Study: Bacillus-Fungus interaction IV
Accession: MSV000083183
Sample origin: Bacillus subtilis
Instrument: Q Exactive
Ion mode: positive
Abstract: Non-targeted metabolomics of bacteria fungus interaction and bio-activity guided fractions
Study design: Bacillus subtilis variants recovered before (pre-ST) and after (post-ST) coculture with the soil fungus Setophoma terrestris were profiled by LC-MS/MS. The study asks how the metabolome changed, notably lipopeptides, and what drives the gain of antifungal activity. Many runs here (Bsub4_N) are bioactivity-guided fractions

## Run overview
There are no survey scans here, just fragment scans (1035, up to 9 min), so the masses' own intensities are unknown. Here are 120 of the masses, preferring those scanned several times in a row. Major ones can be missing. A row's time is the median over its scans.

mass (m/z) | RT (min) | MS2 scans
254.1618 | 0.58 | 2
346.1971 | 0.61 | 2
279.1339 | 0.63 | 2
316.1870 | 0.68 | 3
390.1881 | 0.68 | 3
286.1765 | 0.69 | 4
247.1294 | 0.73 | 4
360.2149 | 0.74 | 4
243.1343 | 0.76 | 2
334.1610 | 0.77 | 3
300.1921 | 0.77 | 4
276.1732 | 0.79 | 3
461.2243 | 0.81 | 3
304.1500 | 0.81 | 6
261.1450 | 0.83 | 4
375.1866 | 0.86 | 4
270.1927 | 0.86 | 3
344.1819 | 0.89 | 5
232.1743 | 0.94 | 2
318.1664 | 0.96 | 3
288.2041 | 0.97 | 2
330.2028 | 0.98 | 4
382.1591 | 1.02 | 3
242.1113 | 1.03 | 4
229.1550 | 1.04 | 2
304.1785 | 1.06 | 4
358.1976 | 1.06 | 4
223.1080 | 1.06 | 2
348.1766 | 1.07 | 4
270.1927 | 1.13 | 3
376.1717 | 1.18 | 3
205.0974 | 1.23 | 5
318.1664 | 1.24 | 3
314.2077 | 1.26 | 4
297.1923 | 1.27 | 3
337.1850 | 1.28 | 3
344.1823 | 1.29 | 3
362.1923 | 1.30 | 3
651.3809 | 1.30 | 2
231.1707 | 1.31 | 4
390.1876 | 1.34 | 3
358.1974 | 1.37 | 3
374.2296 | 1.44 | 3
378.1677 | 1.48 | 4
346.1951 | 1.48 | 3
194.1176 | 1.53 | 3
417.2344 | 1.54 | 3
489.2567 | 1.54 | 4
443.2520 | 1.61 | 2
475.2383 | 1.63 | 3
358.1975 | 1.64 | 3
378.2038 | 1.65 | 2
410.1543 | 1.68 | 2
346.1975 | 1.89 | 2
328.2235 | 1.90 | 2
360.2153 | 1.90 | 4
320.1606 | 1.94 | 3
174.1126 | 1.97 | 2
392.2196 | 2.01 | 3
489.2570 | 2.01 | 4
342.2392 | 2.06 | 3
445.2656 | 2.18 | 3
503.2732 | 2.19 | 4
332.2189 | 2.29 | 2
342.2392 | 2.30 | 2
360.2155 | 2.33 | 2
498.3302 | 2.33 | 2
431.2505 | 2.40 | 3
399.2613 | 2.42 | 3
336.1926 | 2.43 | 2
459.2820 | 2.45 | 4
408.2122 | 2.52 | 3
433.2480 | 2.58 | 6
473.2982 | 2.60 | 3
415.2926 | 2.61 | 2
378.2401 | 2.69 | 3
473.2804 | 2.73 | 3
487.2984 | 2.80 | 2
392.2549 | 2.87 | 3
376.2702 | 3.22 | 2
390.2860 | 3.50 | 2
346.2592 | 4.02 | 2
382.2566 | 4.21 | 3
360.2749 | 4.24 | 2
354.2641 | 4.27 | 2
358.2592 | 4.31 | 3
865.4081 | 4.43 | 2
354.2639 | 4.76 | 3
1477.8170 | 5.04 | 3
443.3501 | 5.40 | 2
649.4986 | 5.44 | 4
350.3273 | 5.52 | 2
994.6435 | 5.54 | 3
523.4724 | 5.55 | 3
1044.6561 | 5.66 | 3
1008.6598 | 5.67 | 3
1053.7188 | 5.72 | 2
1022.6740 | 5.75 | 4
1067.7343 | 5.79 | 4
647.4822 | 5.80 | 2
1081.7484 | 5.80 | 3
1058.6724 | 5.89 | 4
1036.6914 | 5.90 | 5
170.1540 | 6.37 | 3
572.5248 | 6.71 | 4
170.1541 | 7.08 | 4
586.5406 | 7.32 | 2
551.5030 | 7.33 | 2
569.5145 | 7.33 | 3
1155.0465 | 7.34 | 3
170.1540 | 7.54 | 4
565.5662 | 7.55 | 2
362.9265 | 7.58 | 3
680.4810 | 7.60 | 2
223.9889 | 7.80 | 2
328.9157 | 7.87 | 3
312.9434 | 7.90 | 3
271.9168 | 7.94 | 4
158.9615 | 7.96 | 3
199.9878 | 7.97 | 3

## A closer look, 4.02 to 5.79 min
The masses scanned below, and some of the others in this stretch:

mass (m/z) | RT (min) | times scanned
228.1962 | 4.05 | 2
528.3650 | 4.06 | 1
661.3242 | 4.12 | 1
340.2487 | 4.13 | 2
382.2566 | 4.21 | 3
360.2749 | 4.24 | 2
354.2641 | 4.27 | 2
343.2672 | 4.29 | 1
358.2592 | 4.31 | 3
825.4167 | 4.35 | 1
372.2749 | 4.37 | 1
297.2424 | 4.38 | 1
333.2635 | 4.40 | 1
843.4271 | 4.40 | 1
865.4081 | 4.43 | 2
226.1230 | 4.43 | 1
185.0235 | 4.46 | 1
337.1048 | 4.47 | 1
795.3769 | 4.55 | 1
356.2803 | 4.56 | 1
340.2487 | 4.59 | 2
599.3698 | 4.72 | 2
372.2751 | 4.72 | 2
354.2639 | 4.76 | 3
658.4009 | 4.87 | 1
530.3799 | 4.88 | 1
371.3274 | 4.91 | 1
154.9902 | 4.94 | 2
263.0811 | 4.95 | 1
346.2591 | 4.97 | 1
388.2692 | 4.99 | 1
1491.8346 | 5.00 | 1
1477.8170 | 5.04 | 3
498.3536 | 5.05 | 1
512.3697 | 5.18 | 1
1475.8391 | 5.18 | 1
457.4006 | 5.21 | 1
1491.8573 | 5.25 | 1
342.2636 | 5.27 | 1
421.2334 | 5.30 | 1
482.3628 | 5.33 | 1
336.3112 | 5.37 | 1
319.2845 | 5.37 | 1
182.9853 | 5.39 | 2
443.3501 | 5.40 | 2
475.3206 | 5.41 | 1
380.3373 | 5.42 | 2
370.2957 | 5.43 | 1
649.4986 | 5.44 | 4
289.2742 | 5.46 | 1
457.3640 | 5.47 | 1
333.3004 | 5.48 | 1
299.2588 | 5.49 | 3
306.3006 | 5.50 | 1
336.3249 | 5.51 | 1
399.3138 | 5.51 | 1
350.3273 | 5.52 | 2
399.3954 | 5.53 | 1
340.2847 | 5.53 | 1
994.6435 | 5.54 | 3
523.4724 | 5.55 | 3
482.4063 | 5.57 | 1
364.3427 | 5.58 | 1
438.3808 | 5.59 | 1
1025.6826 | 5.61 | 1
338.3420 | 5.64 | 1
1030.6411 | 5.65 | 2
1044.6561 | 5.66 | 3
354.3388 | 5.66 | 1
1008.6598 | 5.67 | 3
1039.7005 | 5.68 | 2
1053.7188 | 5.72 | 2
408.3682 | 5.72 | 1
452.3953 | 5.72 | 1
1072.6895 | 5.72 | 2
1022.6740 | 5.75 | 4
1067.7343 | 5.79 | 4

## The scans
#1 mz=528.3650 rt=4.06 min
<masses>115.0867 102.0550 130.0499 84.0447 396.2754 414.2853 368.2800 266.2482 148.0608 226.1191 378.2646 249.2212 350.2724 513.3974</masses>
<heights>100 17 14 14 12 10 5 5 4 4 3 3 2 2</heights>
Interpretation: Ion C27H50N3O7+, likely [M+H]+ of C27H49N3O7; structure open. Class: Carboxylic acids and derivatives.
Assigned peaks: m/z 84.0447 C4H6NO+; m/z 102.0550 C4H8NO2+; m/z 115.0867 C5H11N2O+; m/z 130.0499 C5H8NO3+; m/z 266.2482 C17H32NO+; m/z 368.2800 C21H38NO4+; m/z 396.2754 C22H38NO5+; m/z 414.2853 C22H40NO6+

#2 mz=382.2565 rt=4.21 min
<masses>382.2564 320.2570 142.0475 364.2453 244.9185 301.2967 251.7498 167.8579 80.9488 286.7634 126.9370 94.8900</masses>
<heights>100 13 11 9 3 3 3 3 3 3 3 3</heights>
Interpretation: Ion C19H37NNaO5+, likely [M+Na]+ of C19H37NO5; structure open. Class: Carboxylic acids and derivatives. A better scan would help confirm this.
Assigned peaks: m/z 142.0475 C4H9NNaO3+; m/z 320.2570 C18H35NNaO2+; m/z 364.2453 C19H35NNaO4+; m/z 382.2564 C19H37NNaO5+ (precursor)
Candidates for C19H37NO5 [M+Na]+, with the chance of each: 13% CCCCCCCCCCCCC(O)CC(=O)NC(C(=O)O)C(C)O (in silico); 87% none of these

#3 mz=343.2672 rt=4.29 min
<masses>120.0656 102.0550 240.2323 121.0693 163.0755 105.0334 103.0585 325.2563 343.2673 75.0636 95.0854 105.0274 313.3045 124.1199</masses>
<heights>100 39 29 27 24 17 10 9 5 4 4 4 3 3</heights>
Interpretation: Tentative composition C19H36NO4+. What was isolated is the M+1 isotope of that ion.

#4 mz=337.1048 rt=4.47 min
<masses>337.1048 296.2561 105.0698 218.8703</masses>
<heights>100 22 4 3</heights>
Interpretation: Ion formula C18H18NaO5+; adduct and structure open. A better scan would help confirm this.

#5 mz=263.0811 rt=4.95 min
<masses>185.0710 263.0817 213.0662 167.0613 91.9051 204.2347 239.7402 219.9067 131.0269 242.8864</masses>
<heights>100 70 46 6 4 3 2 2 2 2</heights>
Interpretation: Ion formula C16H11N2O2+; adduct and structure open.

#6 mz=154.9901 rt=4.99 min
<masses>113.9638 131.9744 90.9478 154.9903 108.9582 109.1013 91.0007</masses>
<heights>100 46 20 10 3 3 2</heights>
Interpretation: Likely iron adduct ion: FeC4H7N2O+.

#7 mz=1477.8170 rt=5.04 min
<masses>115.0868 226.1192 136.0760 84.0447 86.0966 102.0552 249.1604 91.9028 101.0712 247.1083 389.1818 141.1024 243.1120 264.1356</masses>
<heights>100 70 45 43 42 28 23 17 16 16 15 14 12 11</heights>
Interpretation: Ion C73H113N12O20+, likely [M+H]+ of C73H112N12O20; structure open.
Assigned peaks: m/z 84.0447 C4H6NO+; m/z 86.0966 C5H12N+; m/z 101.0712 C4H9N2O+; m/z 102.0552 C4H8NO2+; m/z 115.0868 C5H11N2O+; m/z 136.0760 C8H10NO+; m/z 141.1024 C7H13N2O+; m/z 226.1192 C10H16N3O3+; m/z 247.1083 C13H15N2O3+; m/z 249.1604 C14H21N2O2+

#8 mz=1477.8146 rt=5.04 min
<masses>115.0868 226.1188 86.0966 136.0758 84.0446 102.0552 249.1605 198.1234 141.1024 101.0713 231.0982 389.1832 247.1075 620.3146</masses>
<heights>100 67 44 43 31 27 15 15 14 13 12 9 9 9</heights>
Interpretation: Ion C73H113N12O20+, likely [M+H]+ of C73H112N12O20; structure open. Class: Peptidomimetics.
Assigned peaks: m/z 84.0446 C4H6NO+; m/z 86.0966 C5H12N+; m/z 101.0713 C4H9N2O+; m/z 102.0552 C4H8NO2+; m/z 115.0868 C5H11N2O+; m/z 136.0758 C8H10NO+; m/z 141.1024 C7H13N2O+; m/z 198.1234 C9H16N3O2+; m/z 226.1188 C10H16N3O3+; m/z 247.1075 C13H15N2O3+; m/z 249.1605 C14H21N2O2+

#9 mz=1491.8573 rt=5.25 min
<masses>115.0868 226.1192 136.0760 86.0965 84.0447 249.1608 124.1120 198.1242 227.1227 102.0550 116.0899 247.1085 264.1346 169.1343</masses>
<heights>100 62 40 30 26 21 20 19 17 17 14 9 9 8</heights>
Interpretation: Tentative composition C75H117N12O19+. What was isolated is the M+2 isotope of that ion.

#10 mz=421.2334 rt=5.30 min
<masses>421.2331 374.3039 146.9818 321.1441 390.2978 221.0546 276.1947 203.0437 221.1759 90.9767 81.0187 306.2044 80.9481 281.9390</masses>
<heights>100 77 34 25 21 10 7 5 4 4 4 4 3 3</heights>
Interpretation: Ion formula C18H39NaO7P+; adduct and structure open.

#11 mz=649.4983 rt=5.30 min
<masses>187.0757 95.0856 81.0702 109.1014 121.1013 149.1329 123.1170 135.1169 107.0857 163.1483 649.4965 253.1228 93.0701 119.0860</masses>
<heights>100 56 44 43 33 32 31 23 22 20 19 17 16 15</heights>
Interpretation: Tentatively menaquinone-7, CC(C)=CCCC(C)=CCCC(C)=CCCC(C)=CCCC(C)=CCCC(C)=CCCC(C)=CCC1=C(C)C(=O)c2ccccc2C1=O or a related isomer (C46H64O2, [M+H]+). Class: Prenol lipids.
Assigned peaks: m/z 81.0702 C6H9+; m/z 93.0701 C7H9+; m/z 95.0856 C7H11+; m/z 107.0857 C8H11+; m/z 109.1014 C8H13+; m/z 119.0860 C9H11+; m/z 121.1013 C9H13+; m/z 123.1170 C9H15+; m/z 135.1169 C10H15+; m/z 149.1329 C11H17+; m/z 163.1483 C12H19+; m/z 187.0757 C12H11O2+; m/z 253.1228 C17H17O2+; m/z 649.4965 C46H65O2+ (precursor)
Candidates for C46H64O2 [M+H]+, with the chance of each: 42% menaquinone-7, CC(C)=CCCC(C)=CCCC(C)=CCCC(C)=CCCC(C)=CCCC(C)=CCCC(C)=CCC1=C(C)C(=O)c2ccccc2C1=O; 5% CC=C(CCC=C(C)CCC=C(C)CCC=C(C)CCC=C(C)CCC=C(C)CCC=C(C)C)CC1=C(C)C(=O)c2ccccc2C1=O; 5% CC(C)=CCCC(C)=CCCC(C)=CCCC(C)=CC(CC=C(C)CCC=C(C)CCC=C(C)C)C1=C(C)C(=O)c2ccccc2C1=O; 48% none of these

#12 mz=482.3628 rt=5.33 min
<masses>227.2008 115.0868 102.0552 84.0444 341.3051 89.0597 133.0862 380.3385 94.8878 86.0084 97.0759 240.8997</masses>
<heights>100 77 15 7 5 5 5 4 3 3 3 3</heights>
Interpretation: Small ions: 115.0868 C5H11N2O+, 102.0552 C4H8NO2+, 84.0444 C4H6NO+.

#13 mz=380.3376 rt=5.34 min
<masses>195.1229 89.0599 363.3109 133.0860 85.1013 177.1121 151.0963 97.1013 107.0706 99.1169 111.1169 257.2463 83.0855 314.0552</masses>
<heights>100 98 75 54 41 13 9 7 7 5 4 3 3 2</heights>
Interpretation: Likely 3,6,9,12-Tetraoxatetracosan-1-ol, CCCCCCCCCCCCOCCOCCOCCOCCO or a close isomer (C20H42O5, [M+NH4]+). Class: Organooxygen compounds.
Assigned peaks: m/z 85.1013 C6H13+; m/z 97.1013 C7H13+; m/z 99.1169 C7H15+; m/z 107.0706 C4H11O3+; m/z 111.1169 C8H15+; m/z 151.0963 C6H15O4+; m/z 195.1229 C8H19O5+; m/z 363.3109 C20H43O5+

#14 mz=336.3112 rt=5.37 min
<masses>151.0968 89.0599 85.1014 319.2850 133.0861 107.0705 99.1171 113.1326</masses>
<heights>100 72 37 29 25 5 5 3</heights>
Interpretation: Likely Triethylene Glycol Monododecyl Ether, CCCCCCCCCCCCOCCOCCOCCO or a close isomer (C18H38O4, [M+NH4]+).
Assigned peaks: m/z 85.1014 C6H13+; m/z 99.1171 C7H15+; m/z 107.0705 C4H11O3+; m/z 151.0968 C6H15O4+; m/z 319.2850 C18H39O4+

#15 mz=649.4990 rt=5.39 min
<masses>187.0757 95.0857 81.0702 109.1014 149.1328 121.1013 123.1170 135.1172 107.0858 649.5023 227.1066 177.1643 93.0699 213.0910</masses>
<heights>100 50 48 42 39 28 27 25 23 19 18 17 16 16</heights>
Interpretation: Tentatively menaquinone-7, CC(C)=CCCC(C)=CCCC(C)=CCCC(C)=CCCC(C)=CCCC(C)=CCCC(C)=CCC1=C(C)C(=O)c2ccccc2C1=O or a related isomer (C46H64O2, [M+H]+). Class: Prenol lipids.
Assigned peaks: m/z 81.0702 C6H9+; m/z 93.0699 C7H9+; m/z 95.0857 C7H11+; m/z 107.0858 C8H11+; m/z 109.1014 C8H13+; m/z 121.1013 C9H13+; m/z 123.1170 C9H15+; m/z 135.1172 C10H15+; m/z 149.1328 C11H17+; m/z 177.1643 C13H21+; m/z 187.0757 C12H11O2+; m/z 213.0910 C14H13O2+; m/z 227.1066 C15H15O2+; m/z 649.5023 C46H65O2+ (precursor)
Candidates for C46H64O2 [M+H]+, with the chance of each: 42% menaquinone-7, CC(C)=CCCC(C)=CCCC(C)=CCCC(C)=CCCC(C)=CCCC(C)=CCCC(C)=CCC1=C(C)C(=O)c2ccccc2C1=O; 5% CC=C(CCC=C(C)CCC=C(C)CCC=C(C)CCC=C(C)CCC=C(C)CCC=C(C)C)CC1=C(C)C(=O)c2ccccc2C1=O; 5% CC(C)=CCCC(C)=CCCC(C)=CCCC(C)=CC(CC=C(C)CCC=C(C)CCC=C(C)C)C1=C(C)C(=O)c2ccccc2C1=O; 48% none of these

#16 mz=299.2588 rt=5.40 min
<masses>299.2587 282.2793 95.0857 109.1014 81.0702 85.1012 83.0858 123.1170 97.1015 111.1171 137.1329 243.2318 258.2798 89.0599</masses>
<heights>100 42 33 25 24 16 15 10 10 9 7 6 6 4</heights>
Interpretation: Ion formula C18H35O3+; adduct and structure open.
Assigned peaks: m/z 81.0702 C6H9+; m/z 83.0858 C6H11+; m/z 85.1012 C6H13+; m/z 95.0857 C7H11+; m/z 97.1015 C7H13+; m/z 109.1014 C8H13+; m/z 111.1171 C8H15+; m/z 123.1170 C9H15+; m/z 137.1329 C10H17+; m/z 243.2318 C15H31O2+; m/z 299.2587 C18H35O3+ (precursor)

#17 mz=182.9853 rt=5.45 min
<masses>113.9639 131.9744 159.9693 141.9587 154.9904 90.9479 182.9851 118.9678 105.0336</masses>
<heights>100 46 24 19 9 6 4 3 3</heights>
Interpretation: Likely inorganic or metal-containing ion.

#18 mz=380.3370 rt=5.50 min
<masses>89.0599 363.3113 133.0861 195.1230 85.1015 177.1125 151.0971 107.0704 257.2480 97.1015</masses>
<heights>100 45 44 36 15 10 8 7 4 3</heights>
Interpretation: Likely 3,6,9,12-Tetraoxatetracosan-1-ol, CCCCCCCCCCCCOCCOCCOCCOCCO or a close isomer (C20H42O5, [M+NH4]+). Class: Organooxygen compounds.
Assigned peaks: m/z 85.1015 C6H13+; m/z 107.0704 C4H11O3+; m/z 151.0971 C6H15O4+; m/z 195.1230 C8H19O5+; m/z 363.3113 C20H43O5+

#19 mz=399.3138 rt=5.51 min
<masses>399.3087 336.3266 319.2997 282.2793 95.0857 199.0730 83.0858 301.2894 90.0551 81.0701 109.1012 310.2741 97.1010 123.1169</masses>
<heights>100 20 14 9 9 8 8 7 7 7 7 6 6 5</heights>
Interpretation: Small ions: 123.1169 C9H15+, 109.1012 C8H13+, 97.1010 C7H13+, 95.0857 C7H11+, 90.0551 C3H8NO2+, 83.0858 C6H11+, 81.0701 C6H9+.

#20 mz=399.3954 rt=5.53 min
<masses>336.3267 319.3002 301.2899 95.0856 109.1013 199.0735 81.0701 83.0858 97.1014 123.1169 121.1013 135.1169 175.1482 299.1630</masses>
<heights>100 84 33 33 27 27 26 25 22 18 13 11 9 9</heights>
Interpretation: Small ions: 135.1169 C10H15+, 123.1169 C9H15+, 121.1013 C9H13+, 109.1013 C8H13+, 97.1014 C7H13+, 95.0856 C7H11+, 83.0858 C6H11+, 81.0701 C6H9+. Tentative formulas, best first: C24H51N2O2+ 0.15.

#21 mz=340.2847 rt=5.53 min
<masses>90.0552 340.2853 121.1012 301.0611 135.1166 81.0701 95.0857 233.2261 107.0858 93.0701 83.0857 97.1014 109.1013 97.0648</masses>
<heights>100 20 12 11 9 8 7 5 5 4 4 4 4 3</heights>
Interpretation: A weak lead: FA 17:1 amide of alanine, C20H37NO3, [M+H]+.
Assigned peaks: m/z 81.0701 C6H9+; m/z 83.0857 C6H11+; m/z 90.0552 C3H8NO2+; m/z 93.0701 C7H9+; m/z 95.0857 C7H11+; m/z 97.1014 C7H13+; m/z 107.0858 C8H11+; m/z 109.1013 C8H13+; m/z 121.1012 C9H13+; m/z 135.1166 C10H15+; m/z 233.2261 C17H29+; m/z 340.2853 C20H38NO3+ (precursor)

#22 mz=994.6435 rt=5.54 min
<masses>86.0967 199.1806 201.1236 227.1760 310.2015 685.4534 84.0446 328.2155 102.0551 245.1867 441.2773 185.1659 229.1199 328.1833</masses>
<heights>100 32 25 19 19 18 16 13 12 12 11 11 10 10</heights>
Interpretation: Ion C50H88N7O13+, likely [M+H]+ of C50H87N7O13; structure open. Class: Peptidomimetics.
Assigned peaks: m/z 84.0446 C4H6NO+; m/z 86.0967 C5H12N+; m/z 102.0551 C4H8NO2+; m/z 185.1659 C10H21N2O+; m/z 199.1806 C11H23N2O+; m/z 201.1236 C9H17N2O3+; m/z 227.1760 C12H23N2O2+; m/z 229.1199 C11H13N6+; m/z 245.1867 C12H25N2O3+; m/z 310.2015 C17H28NO4+; m/z 328.1833 C10H26N5O7+; m/z 328.2155 C20H28N2O2+•
Candidates for C50H87N7O13 [M+H]+, with the chance of each: 23% CCCCCCCCCC1CC(=O)NC(CCC(=O)O)C(=O)NC(CC(C)C)C(=O)NC(CC(C)C)C(=O)NC(C(C)C)C(=O)NC(CC(=O)O)C(=O)NC(CC(C)C)C(=O)NC(CC(C)C)C(=O)O1; 20% Lipopeptide NO, CC(C)CCCCCCC1CC(=O)NC(CCC(=O)O)C(=O)NC(CC(C)C)C(=O)NC(CC(C)C)C(=O)NC(C(C)C)C(=O)NC(CC(=O)O)C(=O)NC(CC(C)C)C(=O)NC(CC(C)C)C(=O)O1; 57% none of these

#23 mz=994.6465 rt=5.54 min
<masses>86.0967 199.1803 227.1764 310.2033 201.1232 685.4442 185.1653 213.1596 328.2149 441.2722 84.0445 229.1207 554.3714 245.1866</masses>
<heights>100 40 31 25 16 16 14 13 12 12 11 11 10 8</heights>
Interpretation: Ion C50H88N7O13+, likely [M+H]+ of C50H87N7O13; structure open. Class: Peptidomimetics.
Assigned peaks: m/z 84.0445 C4H6NO+; m/z 86.0967 C5H12N+; m/z 185.1653 C10H21N2O+; m/z 199.1803 C11H23N2O+; m/z 201.1232 C9H17N2O3+; m/z 213.1596 C11H21N2O2+; m/z 227.1764 C12H23N2O2+; m/z 229.1207 C11H13N6+; m/z 245.1866 C12H25N2O3+; m/z 310.2033 C18H24N5+; m/z 441.2722 C21H37N4O6+; m/z 685.4442 C39H61N2O8+
Candidates for C50H87N7O13 [M+H]+, with the chance of each: 24% CCCCCCCCCC1CC(=O)NC(CCC(=O)O)C(=O)NC(CC(C)C)C(=O)NC(CC(C)C)C(=O)NC(C(C)C)C(=O)NC(CC(=O)O)C(=O)NC(CC(C)C)C(=O)NC(CC(C)C)C(=O)O1; 20% Lipopeptide NO, CC(C)CCCCCCC1CC(=O)NC(CCC(=O)O)C(=O)NC(CC(C)C)C(=O)NC(CC(C)C)C(=O)NC(C(C)C)C(=O)NC(CC(=O)O)C(=O)NC(CC(C)C)C(=O)NC(CC(C)C)C(=O)O1; 56% none of these

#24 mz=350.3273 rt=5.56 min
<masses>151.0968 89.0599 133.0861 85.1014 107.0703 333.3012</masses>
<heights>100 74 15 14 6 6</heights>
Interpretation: Tentatively 2-[2-(2-tridecoxyethoxy)ethoxy]ethanol, CCCCCCCCCCCCCOCCOCCOCCO or a related isomer (C19H40O4, [M+NH4]+). Class: Organooxygen compounds.
Assigned peaks: m/z 85.1014 C6H13+; m/z 107.0703 C4H11O3+; m/z 151.0968 C6H15O4+; m/z 333.3012 C19H41O4+

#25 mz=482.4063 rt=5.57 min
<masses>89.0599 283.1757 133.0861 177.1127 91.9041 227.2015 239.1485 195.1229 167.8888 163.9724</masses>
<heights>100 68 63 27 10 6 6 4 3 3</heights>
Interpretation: Ion C25H56NO7+, likely [M+NH4]+ of C25H52O7; structure open. Class: Organooxygen compounds.
Assigned peaks: m/z 227.2015 C14H27O2+; m/z 239.1485 C10H23O6+; m/z 283.1757 C12H27O7+
Candidates for C25H52O7 [M+NH4]+, with the chance of each: 27% CCCCCCCCCCCCCOCCOCCOCCOCCOCCOCCO; 8% CCCCCCCCCCCC(C)OCCOCCOCCOCCOCCOCCO (in silico); 65% none of these

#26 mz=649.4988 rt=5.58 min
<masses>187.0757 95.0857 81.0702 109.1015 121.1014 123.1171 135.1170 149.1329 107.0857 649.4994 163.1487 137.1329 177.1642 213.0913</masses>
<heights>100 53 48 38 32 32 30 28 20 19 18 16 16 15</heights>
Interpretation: Tentatively menaquinone-7, CC(C)=CCCC(C)=CCCC(C)=CCCC(C)=CCCC(C)=CCCC(C)=CCCC(C)=CCC1=C(C)C(=O)c2ccccc2C1=O or a related isomer (C46H64O2, [M+H]+).
Assigned peaks: m/z 81.0702 C6H9+; m/z 95.0857 C7H11+; m/z 107.0857 C8H11+; m/z 109.1015 C8H13+; m/z 121.1014 C9H13+; m/z 123.1171 C9H15+; m/z 135.1170 C10H15+; m/z 137.1329 C10H17+; m/z 149.1329 C11H17+; m/z 163.1487 C12H19+; m/z 177.1642 C13H21+; m/z 187.0757 C12H11O2+; m/z 213.0913 C14H13O2+; m/z 649.4994 C46H65O2+ (precursor)
Candidates for C46H64O2 [M+H]+, with the chance of each: 42% menaquinone-7, CC(C)=CCCC(C)=CCCC(C)=CCCC(C)=CCCC(C)=CCCC(C)=CCCC(C)=CCC1=C(C)C(=O)c2ccccc2C1=O; 5% CC=C(CCC=C(C)CCC=C(C)CCC=C(C)CCC=C(C)CCC=C(C)CCC=C(C)C)CC1=C(C)C(=O)c2ccccc2C1=O; 5% CC(C)=CCCC(C)=CCCC(C)=CCCC(C)=CC(CC=C(C)CCC=C(C)CCC=C(C)C)C1=C(C)C(=O)c2ccccc2C1=O; 48% none of these

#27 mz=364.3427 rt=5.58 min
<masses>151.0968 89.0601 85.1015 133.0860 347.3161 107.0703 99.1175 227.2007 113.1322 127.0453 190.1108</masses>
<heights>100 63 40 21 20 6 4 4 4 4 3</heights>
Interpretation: Tentatively 2-[2-(2-tetradecoxyethoxy)ethoxy]ethanol, CCCCCCCCCCCCCCOCCOCCOCCO or a related isomer (C20H42O4, [M+NH4]+). Class: Organooxygen compounds.
Assigned peaks: m/z 85.1015 C6H13+; m/z 99.1175 C7H15+; m/z 107.0703 C4H11O3+; m/z 151.0968 C6H15O4+; m/z 347.3161 C20H43O4+

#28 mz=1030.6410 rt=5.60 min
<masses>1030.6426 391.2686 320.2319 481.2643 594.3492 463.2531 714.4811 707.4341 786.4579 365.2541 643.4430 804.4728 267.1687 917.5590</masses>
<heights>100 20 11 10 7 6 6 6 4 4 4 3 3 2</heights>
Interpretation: Ion C51H89N7NaO13+, likely [M+Na]+ of C51H89N7O13; structure open.
Assigned peaks: m/z 267.1687 C12H24N2NaO3+; m/z 320.2319 C16H31N3NaO2+; m/z 1030.6426 C51H89N7NaO13+ (precursor)
Candidates for C51H89N7O13 [M+Na]+, with the chance of each: 17% Surfactin A, CC(C)CCCCCCCC1CC(=O)NC(CCC(=O)O)C(=O)NC(CC(C)C)C(=O)NC(CC(C)C)C(=O)NC(C(C)C)C(=O)NC(CC(=O)O)C(=O)NC(CC(C)C)C(=O)NC(CC(C)C)C(=O)O1; 8% CCC(C)C1NC(=O)C(CC(C)C)NC(=O)C(CC(=O)O)NC(=O)C(C(C)C)NC(=O)C(CC(C)C)NC(=O)C(CC(C)C)NC(=O)C(CCC(=O)O)NC(=O)CC(CCCCCCCC(C)C)OC1=O; 8% CCC(C)CCCCCCC1CC(=O)NC(CCC(=O)O)C(=O)NC(CC(C)C)C(=O)NC(CC(C)C)C(=O)NC(C(C)C)C(=O)NC(CC(=O)O)C(=O)NC(CC(C)C)C(=O)NC(CC(C)C)C(=O)O1; 6% CCC(C)CCCCCCC1CC(=O)NC(CCC(=O)O)C(=O)NC(CC(C)C)C(=O)NC(CC(C)C)C(=O)NC(C(C)C)C(=O)NC(CC(=O)O)C(=O)NC(CC(C)C)C(=O)NC(C(C)CC)C(=O)O1; 3% Gageostatin C, CCC(C)CC(C)CCCC=CC(=O)NC(CCC(=O)O)C(=O)NC(CC(C)C)C(=O)NC(CC(C)C)C(=O)NC(C(=O)NC(CC(=O)O)C(=O)NC(CC(C)C)C(=O)NC(CC(C)C)C(=O)O)C(C)C; 58% none of these

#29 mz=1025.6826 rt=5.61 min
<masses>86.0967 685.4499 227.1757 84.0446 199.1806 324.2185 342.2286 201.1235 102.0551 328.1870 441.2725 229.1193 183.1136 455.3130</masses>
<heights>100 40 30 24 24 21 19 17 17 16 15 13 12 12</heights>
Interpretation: Comes out with scan 28, and together they fit one molecule, C51H89N7O13, as [M+Na]+ there and [M+NH4]+ here. So this ion is probably C51H93N8O13+.
Assigned peaks: m/z 84.0446 C4H6NO+; m/z 86.0967 C5H12N+; m/z 102.0551 C4H8NO2+; m/z 183.1136 C9H15N2O2+; m/z 199.1806 C11H23N2O+; m/z 201.1235 C9H17N2O3+; m/z 227.1757 C12H23N2O2+
Candidates for C51H89N7O13 [M+NH4]+, with the chance of each: 24% Surfactin A, CC(C)CCCCCCCC1CC(=O)NC(CCC(=O)O)C(=O)NC(CC(C)C)C(=O)NC(CC(C)C)C(=O)NC(C(C)C)C(=O)NC(CC(=O)O)C(=O)NC(CC(C)C)C(=O)NC(CC(C)C)C(=O)O1; 12% CCC(C)CCCCCCC1CC(=O)NC(CCC(=O)O)C(=O)NC(CC(C)C)C(=O)NC(CC(C)C)C(=O)NC(C(C)C)C(=O)NC(CC(=O)O)C(=O)NC(CC(C)C)C(=O)NC(C(C)CC)C(=O)O1; 9% CCC(C)C1NC(=O)C(CC(C)C)NC(=O)C(CC(=O)O)NC(=O)C(C(C)C)NC(=O)C(CC(C)C)NC(=O)C(CC(C)C)NC(=O)C(CCC(=O)O)NC(=O)CC(CCCCCCCC(C)C)OC1=O; 3% CCC(C)CCCCCCC1CC(=O)NC(CCC(=O)O)C(=O)NC(CC(C)C)C(=O)NC(CC(C)C)C(=O)NC(C(C)C)C(=O)NC(CC(=O)O)C(=O)NC(CC(C)C)C(=O)NC(CC(C)C)C(=O)O1; 52% none of these

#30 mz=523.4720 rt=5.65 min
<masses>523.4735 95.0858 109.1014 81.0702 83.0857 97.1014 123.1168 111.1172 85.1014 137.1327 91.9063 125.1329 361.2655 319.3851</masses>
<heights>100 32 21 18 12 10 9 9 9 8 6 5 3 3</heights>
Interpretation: Tentative composition C33H63O4+.
Assigned peaks: m/z 81.0702 C6H9+; m/z 83.0857 C6H11+; m/z 85.1014 C6H13+; m/z 95.0858 C7H11+; m/z 97.1014 C7H13+; m/z 109.1014 C8H13+; m/z 111.1172 C8H15+; m/z 123.1168 C9H15+; m/z 125.1329 C9H17+; m/z 137.1327 C10H17+; m/z 523.4735 C33H63O4+ (precursor)

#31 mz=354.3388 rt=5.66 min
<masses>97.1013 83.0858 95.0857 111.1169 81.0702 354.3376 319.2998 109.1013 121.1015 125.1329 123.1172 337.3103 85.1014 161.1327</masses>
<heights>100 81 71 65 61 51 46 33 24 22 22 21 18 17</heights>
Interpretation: Tentative composition C22H44NO2+. A better scan would help confirm this.
Assigned peaks: m/z 81.0702 C6H9+; m/z 83.0858 C6H11+; m/z 85.1014 C6H13+; m/z 95.0857 C7H11+; m/z 97.1013 C7H13+; m/z 109.1013 C8H13+; m/z 111.1169 C8H15+; m/z 121.1015 C9H13+; m/z 123.1172 C9H15+; m/z 125.1329 C9H17+; m/z 161.1327 C12H17+; m/z 319.2998 C22H39O+; m/z 337.3103 C22H41O2+; m/z 354.3376 C22H44NO2+ (precursor)

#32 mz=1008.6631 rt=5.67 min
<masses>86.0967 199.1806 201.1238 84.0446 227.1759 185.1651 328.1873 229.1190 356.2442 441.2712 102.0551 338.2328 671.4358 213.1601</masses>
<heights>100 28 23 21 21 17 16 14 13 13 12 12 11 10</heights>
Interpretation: Appears at about the same time as scan 28, and together they fit one molecule, C51H89N7O13, as [M+Na]+ there and [M+H]+ here. That would make the ion C51H90N7O13+.
Assigned peaks: m/z 84.0446 C4H6NO+; m/z 86.0967 C5H12N+; m/z 102.0551 C4H8NO2+; m/z 185.1651 C10H21N2O+; m/z 199.1806 C11H23N2O+; m/z 201.1238 C9H17N2O3+; m/z 213.1601 C11H21N2O2+; m/z 227.1759 C12H23N2O2+; m/z 338.2328 C19H32NO4+
Candidates for C51H89N7O13 [M+H]+, with the chance of each: 27% CC(C)CCCCCCCCC1CC(=O)NC(CCC(=O)O)C(=O)NC(CC(C)C)C(=O)NC(CC(C)C)C(=O)NC(C(C)C)C(=O)NC(CC(=O)O)C(=O)NC(CC(C)C)C(=O)NC(C(C)C)C(=O)O1; 5% CCCCCCCCCCCC1CC(=O)NC(CCC(=O)O)C(=O)NC(CC(C)C)C(=O)NC(CC(C)C)C(=O)NC(C(C)C)C(=O)NC(CC(=O)O)C(=O)NC(CC(C)C)C(=O)NC(C(C)C)C(=O)O1 (in silico); 4% CCC(C)CCCCCCCC1CC(=O)NC(CCC(=O)O)C(=O)NC(CC(C)C)C(=O)NC(CC(C)C)C(=O)NC(C(C)C)C(=O)NC(CC(=O)O)C(=O)NC(CC(C)C)C(=O)NC(C(C)C)C(=O)O1; 64% none of these

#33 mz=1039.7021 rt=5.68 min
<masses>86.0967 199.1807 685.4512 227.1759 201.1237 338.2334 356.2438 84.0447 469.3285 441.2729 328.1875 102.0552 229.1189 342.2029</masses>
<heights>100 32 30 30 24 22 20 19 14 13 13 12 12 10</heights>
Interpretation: [M+NH4]+ of C52H91N7O13: Surfactin B, CC(C)CCCCCCCCC1CC(=O)NC(CCC(=O)O)C(=O)NC(CC(C)C)C(=O)NC(CC(C)C)C(=O)NC(C(C)C)C(=O)NC(CC(=O)O)C(=O)NC(CC(C)C)C(=O)NC(CC(C)C)C(=O)O1, or an isomer much like it. Class: Peptidomimetics.
Assigned peaks: m/z 84.0447 C4H6NO+; m/z 86.0967 C5H12N+; m/z 102.0552 C4H8NO2+; m/z 199.1807 C11H23N2O+; m/z 201.1237 C9H17N2O3+; m/z 227.1759 C12H23N2O2+
Candidates for C52H91N7O13 [M+NH4]+, with the chance of each: 17% Surfactin B, CC(C)CCCCCCCCC1CC(=O)NC(CCC(=O)O)C(=O)NC(CC(C)C)C(=O)NC(CC(C)C)C(=O)NC(C(C)C)C(=O)NC(CC(=O)O)C(=O)NC(CC(C)C)C(=O)NC(CC(C)C)C(=O)O1; 9% Surfactin, CCCCCCCCCCCC1CC(=O)NC(CCC(=O)O)C(=O)NC(CC(C)C)C(=O)NC(CC(C)C)C(=O)NC(C(C)C)C(=O)NC(CC(=O)O)C(=O)NC(CC(C)C)C(=O)NC(CC(C)C)C(=O)O1; 6% CCC(C)C1NC(=O)C(CC(C)C)NC(=O)C(CC(=O)O)NC(=O)C(C(C)C)NC(=O)C(CC(C)C)NC(=O)C(CC(C)C)NC(=O)C(CCC(=O)O)NC(=O)CC(CCCCCCCCC(C)C)OC1=O; 4% CCC(C)CCCCCCCC1CC(=O)NC(CCC(=O)O)C(=O)NC(CC(C)C)C(=O)NC(CC(C)C)C(=O)NC(C(C)C)C(=O)NC(CC(=O)O)C(=O)NC(CC(C)C)C(=O)NC(CC(C)C)C(=O)O1; 64% none of these

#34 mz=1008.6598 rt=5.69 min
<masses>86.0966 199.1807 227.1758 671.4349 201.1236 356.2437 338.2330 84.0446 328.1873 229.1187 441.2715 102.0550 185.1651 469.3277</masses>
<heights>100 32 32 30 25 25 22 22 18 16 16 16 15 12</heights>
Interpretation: Appears at about the same time as scan 28, and the two masses fit one molecule, C51H89N7O13, as [M+Na]+ there and [M+H]+ here. So this ion is probably C51H90N7O13+.
Assigned peaks: m/z 84.0446 C4H6NO+; m/z 86.0966 C5H12N+; m/z 102.0550 C4H8NO2+; m/z 185.1651 C10H21N2O+; m/z 199.1807 C11H23N2O+; m/z 201.1236 C9H17N2O3+; m/z 227.1758 C12H23N2O2+; m/z 229.1187 C10H17N2O4+
Candidates for C51H89N7O13 [M+H]+, with the chance of each: 27% CC(C)CCCCCCCCC1CC(=O)NC(CCC(=O)O)C(=O)NC(CC(C)C)C(=O)NC(CC(C)C)C(=O)NC(C(C)C)C(=O)NC(CC(=O)O)C(=O)NC(CC(C)C)C(=O)NC(C(C)C)C(=O)O1; 5% CCCCCCCCCCCC1CC(=O)NC(CCC(=O)O)C(=O)NC(CC(C)C)C(=O)NC(CC(C)C)C(=O)NC(C(C)C)C(=O)NC(CC(=O)O)C(=O)NC(CC(C)C)C(=O)NC(C(C)C)C(=O)O1 (in silico); 4% CCC(C)CCCCCCCC1CC(=O)NC(CCC(=O)O)C(=O)NC(CC(C)C)C(=O)NC(CC(C)C)C(=O)NC(C(C)C)C(=O)NC(CC(=O)O)C(=O)NC(CC(C)C)C(=O)NC(C(C)C)C(=O)O1; 64% none of these

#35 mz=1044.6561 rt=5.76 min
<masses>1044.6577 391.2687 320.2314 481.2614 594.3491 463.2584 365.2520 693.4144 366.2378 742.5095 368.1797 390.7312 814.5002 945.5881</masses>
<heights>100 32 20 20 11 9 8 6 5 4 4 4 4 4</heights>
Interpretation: Comes out with scan 33, and the two masses fit one molecule, C52H91N7O13, as [M+NH4]+ there and [M+Na]+ here. That would make the ion C52H91N7NaO13+.
Assigned peaks: m/z 320.2314 C16H31N3NaO2+; m/z 814.5002 C43H68N5O10+; m/z 1044.6577 C52H91N7NaO13+ (precursor)

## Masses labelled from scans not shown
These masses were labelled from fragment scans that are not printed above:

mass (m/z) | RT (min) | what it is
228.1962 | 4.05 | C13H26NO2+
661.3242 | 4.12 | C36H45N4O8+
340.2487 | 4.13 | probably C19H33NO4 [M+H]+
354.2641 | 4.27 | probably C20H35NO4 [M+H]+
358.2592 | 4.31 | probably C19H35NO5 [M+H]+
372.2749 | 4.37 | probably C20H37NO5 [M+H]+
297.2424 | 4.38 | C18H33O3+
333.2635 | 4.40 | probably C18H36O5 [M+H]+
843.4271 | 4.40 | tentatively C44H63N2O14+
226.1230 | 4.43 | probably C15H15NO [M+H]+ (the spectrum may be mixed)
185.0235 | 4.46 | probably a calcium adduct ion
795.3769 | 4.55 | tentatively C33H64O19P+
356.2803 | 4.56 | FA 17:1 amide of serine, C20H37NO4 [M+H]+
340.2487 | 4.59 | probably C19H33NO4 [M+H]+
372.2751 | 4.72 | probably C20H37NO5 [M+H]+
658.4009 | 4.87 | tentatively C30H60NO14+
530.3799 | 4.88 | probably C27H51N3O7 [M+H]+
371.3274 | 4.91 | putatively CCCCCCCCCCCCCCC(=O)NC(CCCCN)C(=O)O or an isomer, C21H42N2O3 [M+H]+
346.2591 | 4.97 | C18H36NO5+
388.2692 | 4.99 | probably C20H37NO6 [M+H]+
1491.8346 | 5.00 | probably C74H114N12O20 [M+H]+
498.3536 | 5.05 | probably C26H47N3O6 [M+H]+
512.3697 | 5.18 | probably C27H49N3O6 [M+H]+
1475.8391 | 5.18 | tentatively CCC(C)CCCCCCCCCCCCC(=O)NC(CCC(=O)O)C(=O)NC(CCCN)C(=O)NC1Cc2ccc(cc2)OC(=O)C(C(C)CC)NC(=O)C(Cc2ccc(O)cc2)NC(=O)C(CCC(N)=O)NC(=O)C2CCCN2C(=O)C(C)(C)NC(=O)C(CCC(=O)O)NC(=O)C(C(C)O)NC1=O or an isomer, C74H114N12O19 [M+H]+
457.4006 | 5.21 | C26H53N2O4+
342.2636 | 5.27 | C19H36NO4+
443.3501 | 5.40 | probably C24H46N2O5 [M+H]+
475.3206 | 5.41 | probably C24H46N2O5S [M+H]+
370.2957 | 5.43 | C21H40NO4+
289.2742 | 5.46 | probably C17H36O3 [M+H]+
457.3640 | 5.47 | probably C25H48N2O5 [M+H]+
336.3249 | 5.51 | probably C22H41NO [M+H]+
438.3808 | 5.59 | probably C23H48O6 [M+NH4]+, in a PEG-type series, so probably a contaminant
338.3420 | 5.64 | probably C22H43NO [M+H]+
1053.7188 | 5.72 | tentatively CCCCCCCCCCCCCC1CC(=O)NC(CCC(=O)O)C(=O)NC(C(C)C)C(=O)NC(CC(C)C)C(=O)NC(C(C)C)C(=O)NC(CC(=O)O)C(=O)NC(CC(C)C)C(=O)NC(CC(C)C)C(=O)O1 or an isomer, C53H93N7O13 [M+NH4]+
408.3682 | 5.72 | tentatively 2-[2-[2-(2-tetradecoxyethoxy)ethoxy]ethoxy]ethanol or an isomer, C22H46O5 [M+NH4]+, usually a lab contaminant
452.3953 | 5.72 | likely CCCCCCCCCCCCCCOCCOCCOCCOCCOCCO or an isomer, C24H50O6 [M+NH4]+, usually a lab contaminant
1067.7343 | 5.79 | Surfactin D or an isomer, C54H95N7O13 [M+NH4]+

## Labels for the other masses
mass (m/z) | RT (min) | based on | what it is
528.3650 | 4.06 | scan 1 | probably C27H49N3O7 [M+H]+
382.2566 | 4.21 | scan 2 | probably C19H37NO5 [M+Na]+
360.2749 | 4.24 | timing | probably [M+H]+ of the molecule that gives 382.2566 (C19H37NO5)
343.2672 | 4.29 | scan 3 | perhaps an isotope peak of C19H36NO4+
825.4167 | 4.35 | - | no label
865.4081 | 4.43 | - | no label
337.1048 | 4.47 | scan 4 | probably C18H18NaO5+
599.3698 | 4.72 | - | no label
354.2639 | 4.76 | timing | probably [M+H-H2O]+ of the molecule that gives 372.2751 (C20H37NO5)
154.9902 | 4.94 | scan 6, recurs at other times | probably an iron adduct ion (perhaps background, or a peak's tail)
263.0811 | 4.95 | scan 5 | probably C16H11N2O2+
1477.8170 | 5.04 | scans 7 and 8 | probably C73H112N12O20 [M+H]+
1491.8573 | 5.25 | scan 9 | perhaps an isotope peak of C75H117N12O19+
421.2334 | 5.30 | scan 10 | probably C18H39NaO7P+
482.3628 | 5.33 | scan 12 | no label
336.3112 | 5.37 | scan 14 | likely Triethylene Glycol Monododecyl Ether or an isomer, C18H38O4 [M+NH4]+, usually a lab contaminant
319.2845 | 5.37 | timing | probably [M+H]+ of the molecule that gives 336.3112 (likely Triethylene Glycol Monododecyl Ether or an isomer), usually a lab contaminant
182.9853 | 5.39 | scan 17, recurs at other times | probably an inorganic or metal-containing ion (perhaps background, or a peak's tail)
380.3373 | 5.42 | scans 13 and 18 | likely 3,6,9,12-Tetraoxatetracosan-1-ol or an isomer, C20H42O5 [M+NH4]+, usually a lab contaminant
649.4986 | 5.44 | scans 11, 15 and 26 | tentatively menaquinone-7 or an isomer, C46H64O2 [M+H]+
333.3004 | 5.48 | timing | probably [M+H]+ of the molecule that gives 350.3273 (tentatively 2-[2-(2-tridecoxyethoxy)ethoxy]ethanol or an isomer), usually a lab contaminant
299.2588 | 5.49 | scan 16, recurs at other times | C18H35O3+ (perhaps background, or a peak's tail)
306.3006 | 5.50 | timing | probably [M+NH4]+ of the molecule that gives 289.2742 (C17H36O3)
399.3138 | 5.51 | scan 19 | no label
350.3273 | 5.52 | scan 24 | tentatively 2-[2-(2-tridecoxyethoxy)ethoxy]ethanol or an isomer, C19H40O4 [M+NH4]+, usually a lab contaminant
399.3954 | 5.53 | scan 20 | no label
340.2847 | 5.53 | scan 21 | tentatively FA 17:1 amide of alanine, C20H37NO3 [M+H]+
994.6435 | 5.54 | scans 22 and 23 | probably C50H87N7O13 [M+H]+
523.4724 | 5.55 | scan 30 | tentatively C33H63O4+
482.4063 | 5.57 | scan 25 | probably C25H52O7 [M+NH4]+, in a PEG-type series, so probably a contaminant
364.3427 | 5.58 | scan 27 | tentatively 2-[2-(2-tetradecoxyethoxy)ethoxy]ethanol or an isomer, C20H42O4 [M+NH4]+, usually a lab contaminant
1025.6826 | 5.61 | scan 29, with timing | probably [M+NH4]+ of the molecule that gives 1008.6598 (C51H89N7O13)
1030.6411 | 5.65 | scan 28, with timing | probably [M+Na]+ of the molecule that gives 1008.6598 (C51H89N7O13)
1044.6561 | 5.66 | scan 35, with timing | probably [M+Na]+ of the molecule that gives 1039.7005 (Surfactin B or an isomer)
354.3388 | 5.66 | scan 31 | tentatively C22H44NO2+
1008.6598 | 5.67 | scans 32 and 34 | probably C51H89N7O13 [M+H]+
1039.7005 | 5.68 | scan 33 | Surfactin B or an isomer, C52H91N7O13 [M+NH4]+
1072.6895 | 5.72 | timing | probably [M+Na]+ of the molecule that gives 1067.7343 (Surfactin D or an isomer)
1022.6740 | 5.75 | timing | probably [M+H]+ of the molecule that gives 1039.7005 (Surfactin B or an isomer)

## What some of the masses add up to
- At 4.21 min, 2 masses probably come from one molecule, C19H37NO5: 382.2566 [M+Na]+ and 360.2749 [M+H]+.
- At 4.72 min, 2 masses probably come from one molecule, C20H37NO5: 372.2751 [M+H]+ and 354.2639 [M+H-H2O]+.
- At 5.37 min, 2 masses probably come from one molecule, likely Triethylene Glycol Monododecyl Ether or an isomer (C18H38O4), usually a lab contaminant: 336.3112 [M+NH4]+ and 319.2845 [M+H]+.
- At 5.46 min, 2 masses probably come from one molecule, C17H36O3: 289.2742 [M+H]+ and 306.3006 [M+NH4]+.
- At 5.52 min, 2 masses probably come from one molecule, tentatively 2-[2-(2-tridecoxyethoxy)ethoxy]ethanol or an isomer (C19H40O4), usually a lab contaminant: 350.3273 [M+NH4]+ and 333.3004 [M+H]+.
- At 5.67 min, 3 masses probably come from one molecule, C51H89N7O13: 1008.6598 [M+H]+, 1030.6411 [M+Na]+ and 1025.6826 [M+NH4]+.
- At 5.68 min, 3 masses probably come from one molecule, Surfactin B or an isomer (C52H91N7O13): 1039.7005 [M+NH4]+, 1022.6740 [M+H]+ and 1044.6561 [M+Na]+.
- At 5.79 min, 2 masses probably come from one molecule, Surfactin D or an isomer (C54H95N7O13): 1067.7343 [M+NH4]+ and 1072.6895 [M+Na]+.